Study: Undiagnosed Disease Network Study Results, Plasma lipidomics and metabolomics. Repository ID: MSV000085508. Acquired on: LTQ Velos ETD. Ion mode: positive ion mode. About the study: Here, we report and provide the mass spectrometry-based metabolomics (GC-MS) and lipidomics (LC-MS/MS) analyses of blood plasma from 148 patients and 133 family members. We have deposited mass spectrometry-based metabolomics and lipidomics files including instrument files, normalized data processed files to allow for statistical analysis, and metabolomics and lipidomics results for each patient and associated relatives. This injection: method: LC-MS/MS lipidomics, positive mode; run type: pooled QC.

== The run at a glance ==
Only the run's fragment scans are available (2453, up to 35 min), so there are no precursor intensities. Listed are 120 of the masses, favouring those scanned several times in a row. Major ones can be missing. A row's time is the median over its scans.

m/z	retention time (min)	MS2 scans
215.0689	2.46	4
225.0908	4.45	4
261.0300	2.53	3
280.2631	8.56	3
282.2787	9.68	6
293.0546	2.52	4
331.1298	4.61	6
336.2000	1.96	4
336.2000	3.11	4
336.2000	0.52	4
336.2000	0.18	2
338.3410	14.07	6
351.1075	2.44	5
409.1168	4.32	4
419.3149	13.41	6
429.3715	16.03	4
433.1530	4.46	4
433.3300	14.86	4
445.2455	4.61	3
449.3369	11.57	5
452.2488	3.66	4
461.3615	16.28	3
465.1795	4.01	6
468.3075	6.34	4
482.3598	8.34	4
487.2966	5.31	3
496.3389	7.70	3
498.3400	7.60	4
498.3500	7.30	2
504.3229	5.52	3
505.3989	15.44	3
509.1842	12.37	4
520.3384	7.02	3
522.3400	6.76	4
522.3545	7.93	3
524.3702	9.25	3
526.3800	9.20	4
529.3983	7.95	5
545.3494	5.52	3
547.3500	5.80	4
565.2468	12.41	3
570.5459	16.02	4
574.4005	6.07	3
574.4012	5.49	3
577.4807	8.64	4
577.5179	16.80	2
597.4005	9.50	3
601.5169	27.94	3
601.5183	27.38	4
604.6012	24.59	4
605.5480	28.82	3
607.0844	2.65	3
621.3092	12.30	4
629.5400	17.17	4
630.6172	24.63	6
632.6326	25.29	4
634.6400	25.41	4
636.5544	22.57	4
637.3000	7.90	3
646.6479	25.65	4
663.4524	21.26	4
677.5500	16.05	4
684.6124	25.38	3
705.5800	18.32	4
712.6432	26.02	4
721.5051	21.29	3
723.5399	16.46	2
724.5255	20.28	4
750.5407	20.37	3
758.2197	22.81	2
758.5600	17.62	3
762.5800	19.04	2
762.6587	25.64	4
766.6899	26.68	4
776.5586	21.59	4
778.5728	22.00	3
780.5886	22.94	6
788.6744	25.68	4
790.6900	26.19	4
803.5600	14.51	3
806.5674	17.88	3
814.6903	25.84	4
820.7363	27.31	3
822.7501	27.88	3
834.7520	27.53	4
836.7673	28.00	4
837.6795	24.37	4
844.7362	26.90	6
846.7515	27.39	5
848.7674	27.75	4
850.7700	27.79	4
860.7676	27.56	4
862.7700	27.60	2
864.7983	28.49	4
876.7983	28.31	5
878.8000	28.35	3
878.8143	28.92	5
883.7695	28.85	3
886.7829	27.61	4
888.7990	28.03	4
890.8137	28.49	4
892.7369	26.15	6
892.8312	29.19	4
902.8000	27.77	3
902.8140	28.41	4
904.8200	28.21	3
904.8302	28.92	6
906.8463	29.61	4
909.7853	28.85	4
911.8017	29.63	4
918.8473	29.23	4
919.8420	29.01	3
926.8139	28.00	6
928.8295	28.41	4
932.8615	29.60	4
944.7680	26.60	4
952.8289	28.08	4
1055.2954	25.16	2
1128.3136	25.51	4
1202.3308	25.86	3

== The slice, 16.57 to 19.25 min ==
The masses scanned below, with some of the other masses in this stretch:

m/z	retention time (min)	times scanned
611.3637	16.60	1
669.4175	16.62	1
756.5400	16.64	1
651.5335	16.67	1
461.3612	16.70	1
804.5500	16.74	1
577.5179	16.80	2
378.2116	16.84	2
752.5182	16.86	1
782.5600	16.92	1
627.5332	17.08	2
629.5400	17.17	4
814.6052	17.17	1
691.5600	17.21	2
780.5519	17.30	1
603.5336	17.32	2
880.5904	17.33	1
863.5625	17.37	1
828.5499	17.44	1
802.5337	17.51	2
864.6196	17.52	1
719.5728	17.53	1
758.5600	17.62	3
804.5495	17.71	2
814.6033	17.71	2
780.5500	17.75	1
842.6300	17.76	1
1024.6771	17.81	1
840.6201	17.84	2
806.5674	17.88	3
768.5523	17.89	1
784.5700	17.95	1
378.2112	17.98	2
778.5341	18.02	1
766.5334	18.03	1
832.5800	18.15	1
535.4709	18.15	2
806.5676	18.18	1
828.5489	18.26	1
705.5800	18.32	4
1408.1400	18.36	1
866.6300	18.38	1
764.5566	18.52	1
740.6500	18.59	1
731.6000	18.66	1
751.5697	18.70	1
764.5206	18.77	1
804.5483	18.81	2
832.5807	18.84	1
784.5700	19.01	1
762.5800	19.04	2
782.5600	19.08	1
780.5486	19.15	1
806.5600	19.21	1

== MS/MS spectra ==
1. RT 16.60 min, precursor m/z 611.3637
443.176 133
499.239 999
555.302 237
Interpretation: Ion formula probably C40H52O3P+.
Peak assignments:
m/z 555.302 C36H44O3P+ (loss of C4H8)
m/z 499.239 C32H36O3P+
m/z 443.176 C28H28O3P+
Chance of each structure for C40H51O3P [M+H]+:
CC(C)(C)c1ccc(OP(Oc2ccc(-c3ccccc3)cc2)Oc2ccc(C(C)(C)C)cc2C(C)(C)C)c(C(C)(C)C)c1 (in silico): 10%
none of these: 90%

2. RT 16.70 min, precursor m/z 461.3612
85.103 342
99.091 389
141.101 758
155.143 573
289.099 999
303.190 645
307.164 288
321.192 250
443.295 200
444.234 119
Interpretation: Ion formula C29H49O4+; adduct and structure open. This scan alone may not settle the call. Much of the strong signal is not assigned to this ion.

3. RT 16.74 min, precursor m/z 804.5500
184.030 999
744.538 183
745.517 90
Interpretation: Ion formula probably C46H79NO8P+. This scan alone may not settle the call.
Peak assignments:
m/z 745.517 C44H74O7P+ (loss of C2H5NO)

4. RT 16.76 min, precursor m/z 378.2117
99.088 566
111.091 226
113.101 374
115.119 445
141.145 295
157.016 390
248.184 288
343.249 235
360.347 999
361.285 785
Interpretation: By mass alone: 111.091 C6H11N2+.

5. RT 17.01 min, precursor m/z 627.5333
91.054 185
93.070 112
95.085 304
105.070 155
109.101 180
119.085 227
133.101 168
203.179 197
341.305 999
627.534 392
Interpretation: Ion formula probably C41H71O4+.
Peak assignments:
m/z 627.534 precursor
m/z 341.305 C21H41O3+
m/z 203.179 C15H23+
m/z 133.101 C10H13+
m/z 119.085 C9H11+
m/z 109.101 C8H13+
m/z 105.070 C8H9+
m/z 95.085 C7H11+
m/z 93.070 C7H9+
m/z 91.054 C7H7+

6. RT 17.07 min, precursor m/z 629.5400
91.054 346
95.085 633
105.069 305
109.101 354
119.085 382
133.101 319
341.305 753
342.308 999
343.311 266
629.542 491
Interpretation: Ion formula probably C41H71O4+. What was isolated is the M+2 isotope of that ion.

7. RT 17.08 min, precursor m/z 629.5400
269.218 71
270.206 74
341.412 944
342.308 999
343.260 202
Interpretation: Ion formula probably C41H71O4+. What was isolated is the M+2 isotope of that ion.

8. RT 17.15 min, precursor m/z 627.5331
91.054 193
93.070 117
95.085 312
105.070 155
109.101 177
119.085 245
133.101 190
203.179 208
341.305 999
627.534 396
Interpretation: Ion formula probably C41H71O4+.
Peak assignments:
m/z 627.534 precursor
m/z 341.305 C21H41O3+
m/z 203.179 C15H23+
m/z 133.101 C10H13+
m/z 119.085 C9H11+
m/z 109.101 C8H13+
m/z 105.070 C8H9+
m/z 95.085 C7H11+
m/z 93.070 C7H9+
m/z 91.054 C7H7+

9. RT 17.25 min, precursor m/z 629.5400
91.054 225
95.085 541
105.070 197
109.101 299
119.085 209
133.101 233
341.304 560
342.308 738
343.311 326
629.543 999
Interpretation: Ion formula probably C41H71O4+. What was isolated is the M+2 isotope of that ion.

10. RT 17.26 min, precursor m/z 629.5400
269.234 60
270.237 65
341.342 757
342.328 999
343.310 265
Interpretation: Ion formula probably C41H71O4+.

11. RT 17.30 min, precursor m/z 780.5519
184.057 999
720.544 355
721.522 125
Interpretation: Ion formula probably C44H79NO8P+. This scan alone may not settle the call.

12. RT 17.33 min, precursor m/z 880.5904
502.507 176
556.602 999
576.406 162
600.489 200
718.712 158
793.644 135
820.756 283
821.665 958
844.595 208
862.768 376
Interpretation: Ion formula probably C45H87NO13P+. This scan alone may not settle the call.

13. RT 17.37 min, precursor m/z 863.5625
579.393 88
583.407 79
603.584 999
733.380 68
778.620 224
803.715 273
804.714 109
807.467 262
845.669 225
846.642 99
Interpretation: Ion formula probably C45H84O13P+. This scan alone may not settle the call.

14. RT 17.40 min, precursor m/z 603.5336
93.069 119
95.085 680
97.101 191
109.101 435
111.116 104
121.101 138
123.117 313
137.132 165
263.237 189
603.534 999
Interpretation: C39H71O4+; most likely C39H72O5 as [M+H-H2O]+. No structure assigned.
Peak assignments:
m/z 603.534 precursor
m/z 263.237 C18H31O+
m/z 137.132 C10H17+
m/z 123.117 C9H15+
m/z 121.101 C9H13+
m/z 111.116 C8H15+
m/z 109.101 C8H13+
m/z 97.101 C7H13+
m/z 95.085 C7H11+
m/z 93.069 C7H9+

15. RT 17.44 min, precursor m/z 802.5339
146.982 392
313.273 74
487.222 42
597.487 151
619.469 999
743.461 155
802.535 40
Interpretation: C44H78NNaO8P+; most likely C44H78NO8P as [M+Na]+. No structure assigned. Likely class: Glycerophospholipids.
Peak assignments:
m/z 802.535 precursor
m/z 743.461 C41H69NaO8P+ (loss of C3H9N)
m/z 487.222 C25H37NaO6P+
m/z 313.273 C19H37O3+
m/z 146.982 C2H5NaO4P+

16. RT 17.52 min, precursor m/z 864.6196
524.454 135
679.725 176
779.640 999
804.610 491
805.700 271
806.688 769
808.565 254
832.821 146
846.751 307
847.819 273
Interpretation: Ion formula probably C46H90NO11S+. This scan alone may not settle the call. Much of the strong signal is not assigned to this ion.

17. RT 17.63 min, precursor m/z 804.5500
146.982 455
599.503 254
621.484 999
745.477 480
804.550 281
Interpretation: C44H80NNaO8P+; most likely C44H80NO8P as [M+Na]+. No structure assigned.
Peak assignments:
m/z 804.550 precursor
m/z 745.477 C41H71NaO8P+ (loss of C3H9N)
m/z 146.982 C2H5NaO4P+

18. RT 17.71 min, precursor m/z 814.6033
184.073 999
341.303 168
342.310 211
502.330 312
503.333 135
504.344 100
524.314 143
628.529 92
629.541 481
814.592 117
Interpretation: Not annotated.

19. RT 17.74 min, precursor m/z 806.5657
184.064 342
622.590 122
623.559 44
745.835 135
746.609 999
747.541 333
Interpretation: Ion formula probably C46H81NO8P+. This scan alone may not settle the call. Much of the strong signal is not assigned to this ion.

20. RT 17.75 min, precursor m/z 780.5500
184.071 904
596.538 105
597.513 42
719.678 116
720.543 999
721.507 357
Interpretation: Likely the lipid PC 36:5 (C44H78NO8P, [M+H]+).

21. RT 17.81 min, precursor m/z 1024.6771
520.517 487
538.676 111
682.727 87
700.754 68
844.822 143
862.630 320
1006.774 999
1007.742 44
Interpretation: Ion formula probably C52H98NO18+. Much of the strong signal is not assigned to this ion.

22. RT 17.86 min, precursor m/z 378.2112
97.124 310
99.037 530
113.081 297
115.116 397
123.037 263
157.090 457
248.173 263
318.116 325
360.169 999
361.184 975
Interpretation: Mass differences fit NH3 to 361.184. By mass alone: 113.081 C4H9N4+.

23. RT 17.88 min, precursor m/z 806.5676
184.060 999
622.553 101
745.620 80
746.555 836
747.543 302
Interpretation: Tentatively the lipid PC 38:6 (C46H80NO8P, [M+H]+).

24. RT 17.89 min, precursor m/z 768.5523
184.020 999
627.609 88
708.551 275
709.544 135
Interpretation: Ion formula probably C43H79NO8P+.

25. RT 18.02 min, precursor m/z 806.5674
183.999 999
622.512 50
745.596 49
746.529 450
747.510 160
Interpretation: Ion formula probably C46H81NO8P+. This scan alone may not settle the call.

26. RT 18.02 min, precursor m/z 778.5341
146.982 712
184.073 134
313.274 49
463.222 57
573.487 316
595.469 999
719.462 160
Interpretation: Ion formula probably C42H78NNaO8P+.
Peak assignments:
m/z 719.462 C39H69NaO8P+ (loss of C3H9N)
m/z 463.222 C23H37NaO6P+
m/z 313.274 C19H37O3+
m/z 146.982 C2H5NaO4P+

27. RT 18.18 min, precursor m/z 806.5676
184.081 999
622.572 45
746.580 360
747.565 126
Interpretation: Ion formula probably C46H81NO8P+.

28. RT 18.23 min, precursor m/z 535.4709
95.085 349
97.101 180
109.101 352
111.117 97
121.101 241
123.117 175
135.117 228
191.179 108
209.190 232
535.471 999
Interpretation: Ion formula C34H63O4+; adduct and structure open.
Peak assignments:
m/z 535.471 precursor
m/z 209.190 C14H25O+
m/z 191.179 C14H23+
m/z 135.117 C10H15+
m/z 123.117 C9H15+
m/z 121.101 C9H13+
m/z 111.117 C8H15+
m/z 109.101 C8H13+
m/z 97.101 C7H13+
m/z 95.085 C7H11+

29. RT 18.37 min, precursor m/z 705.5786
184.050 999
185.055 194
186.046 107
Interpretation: Ion formula probably C40H82O7P+. This scan alone may not settle the call.

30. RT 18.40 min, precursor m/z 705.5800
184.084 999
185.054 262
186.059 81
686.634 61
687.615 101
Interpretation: Ion formula probably C40H82O7P+. This scan alone may not settle the call.

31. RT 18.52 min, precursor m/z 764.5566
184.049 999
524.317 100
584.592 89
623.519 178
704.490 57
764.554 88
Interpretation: Likely the lipid PC O-36:6 (C44H78NO7P, [M+H]+). This scan alone may not settle the call.

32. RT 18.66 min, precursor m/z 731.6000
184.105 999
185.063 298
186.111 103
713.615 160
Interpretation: Ion formula probably C41H84N2O6P+. This scan alone may not settle the call. Much of the strong signal is not assigned to this ion.

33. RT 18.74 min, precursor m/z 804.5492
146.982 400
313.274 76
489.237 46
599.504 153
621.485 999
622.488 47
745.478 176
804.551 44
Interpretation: C44H80NNaO8P+; most likely C44H80NO8P as [M+Na]+. No structure assigned.
Peak assignments:
m/z 804.551 precursor
m/z 745.478 C41H71NaO8P+ (loss of C3H9N)
m/z 599.504 C39H67O4+
m/z 489.237 C25H39NaO6P+
m/z 313.274 C19H37O3+
m/z 146.982 C2H5NaO4P+

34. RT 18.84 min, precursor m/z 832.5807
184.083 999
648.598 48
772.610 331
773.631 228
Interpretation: Ion formula probably C48H83NO8P+. This scan alone may not settle the call.

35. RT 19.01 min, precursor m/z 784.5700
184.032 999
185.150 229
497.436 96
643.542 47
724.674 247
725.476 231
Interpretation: Ion formula probably C44H81NO8P+. What was isolated is the M+2 isotope of that ion.

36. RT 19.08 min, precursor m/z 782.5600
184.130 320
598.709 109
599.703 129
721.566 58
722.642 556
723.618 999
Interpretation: Ion formula C42H82NNaO8P+; adduct and structure open. This scan alone may not settle the call. Much of the strong signal is not assigned to this ion.

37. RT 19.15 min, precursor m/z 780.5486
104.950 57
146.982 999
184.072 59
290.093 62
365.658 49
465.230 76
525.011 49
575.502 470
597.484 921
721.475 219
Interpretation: C42H80NNaO8P+; most likely C42H80NO8P as [M+Na]+. No structure assigned.
Peak assignments:
m/z 721.475 C39H71NaO8P+ (loss of C3H9N)
m/z 146.982 C2H5NaO4P+

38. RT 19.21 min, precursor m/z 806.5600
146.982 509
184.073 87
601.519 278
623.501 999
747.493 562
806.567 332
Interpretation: Ion formula probably C44H82NNaO8P+. Likely class: Glycerophospholipids. This scan alone may not settle the call.
Peak assignments:
m/z 806.567 precursor
m/z 747.493 C41H73NaO8P+ (loss of C3H9N)
m/z 146.982 C2H5NaO4P+

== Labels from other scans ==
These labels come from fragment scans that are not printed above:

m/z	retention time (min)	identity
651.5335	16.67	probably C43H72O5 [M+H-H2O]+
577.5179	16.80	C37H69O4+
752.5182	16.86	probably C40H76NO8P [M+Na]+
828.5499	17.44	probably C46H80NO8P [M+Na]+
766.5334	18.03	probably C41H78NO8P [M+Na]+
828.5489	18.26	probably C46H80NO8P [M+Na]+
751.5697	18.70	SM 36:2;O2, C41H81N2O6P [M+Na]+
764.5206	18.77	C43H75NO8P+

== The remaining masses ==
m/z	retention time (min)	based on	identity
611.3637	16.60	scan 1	tentatively C40H52O3P+
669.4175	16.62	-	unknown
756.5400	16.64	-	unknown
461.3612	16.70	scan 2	probably C29H49O4+ (the spectrum may be mixed)
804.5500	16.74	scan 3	tentatively C46H79NO8P+
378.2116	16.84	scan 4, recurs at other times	unknown (perhaps background, or a peak's tail)
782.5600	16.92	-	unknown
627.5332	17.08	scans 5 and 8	tentatively C41H71O4+
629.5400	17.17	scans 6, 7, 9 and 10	perhaps an isotope peak of C41H71O4+
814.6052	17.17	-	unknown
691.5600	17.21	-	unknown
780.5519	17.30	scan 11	tentatively C44H79NO8P+
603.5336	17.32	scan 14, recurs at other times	probably C39H72O5 [M+H-H2O]+ (perhaps background, or a peak's tail)
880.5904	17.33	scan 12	tentatively C45H87NO13P+
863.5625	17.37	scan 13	tentatively C45H84O13P+
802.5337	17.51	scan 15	probably C44H78NO8P [M+Na]+
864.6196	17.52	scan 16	tentatively C46H90NO11S+ (the spectrum may be mixed)
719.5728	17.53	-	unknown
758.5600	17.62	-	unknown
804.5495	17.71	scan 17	probably C44H80NO8P [M+Na]+
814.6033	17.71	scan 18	unknown
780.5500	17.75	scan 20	likely PC 36:5, C44H78NO8P [M+H]+
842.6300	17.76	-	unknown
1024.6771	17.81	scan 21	tentatively C52H98NO18+ (the spectrum may be mixed)
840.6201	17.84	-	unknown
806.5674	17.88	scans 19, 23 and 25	tentatively PC 38:6, C46H80NO8P [M+H]+
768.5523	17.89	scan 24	tentatively C43H79NO8P+
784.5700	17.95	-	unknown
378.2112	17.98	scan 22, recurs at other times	unknown (perhaps background, or a peak's tail)
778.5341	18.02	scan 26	tentatively C42H78NNaO8P+
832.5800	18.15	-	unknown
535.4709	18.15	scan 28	C34H63O4+
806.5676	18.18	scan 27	tentatively C46H81NO8P+
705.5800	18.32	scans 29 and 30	tentatively C40H82O7P+
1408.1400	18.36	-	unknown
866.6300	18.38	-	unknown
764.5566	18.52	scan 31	likely PC O-36:6, C44H78NO7P [M+H]+
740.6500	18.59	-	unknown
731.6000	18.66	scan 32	tentatively C41H84N2O6P+ (the spectrum may be mixed)
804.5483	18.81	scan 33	probably C44H80NO8P [M+Na]+
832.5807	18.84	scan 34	tentatively C48H83NO8P+
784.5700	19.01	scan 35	perhaps an isotope peak of C44H81NO8P+
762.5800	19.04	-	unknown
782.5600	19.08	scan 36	probably C42H82NNaO8P+ (the spectrum may be mixed)
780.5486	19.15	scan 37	probably C42H80NO8P [M+Na]+
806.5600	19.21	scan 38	tentatively C44H82NNaO8P+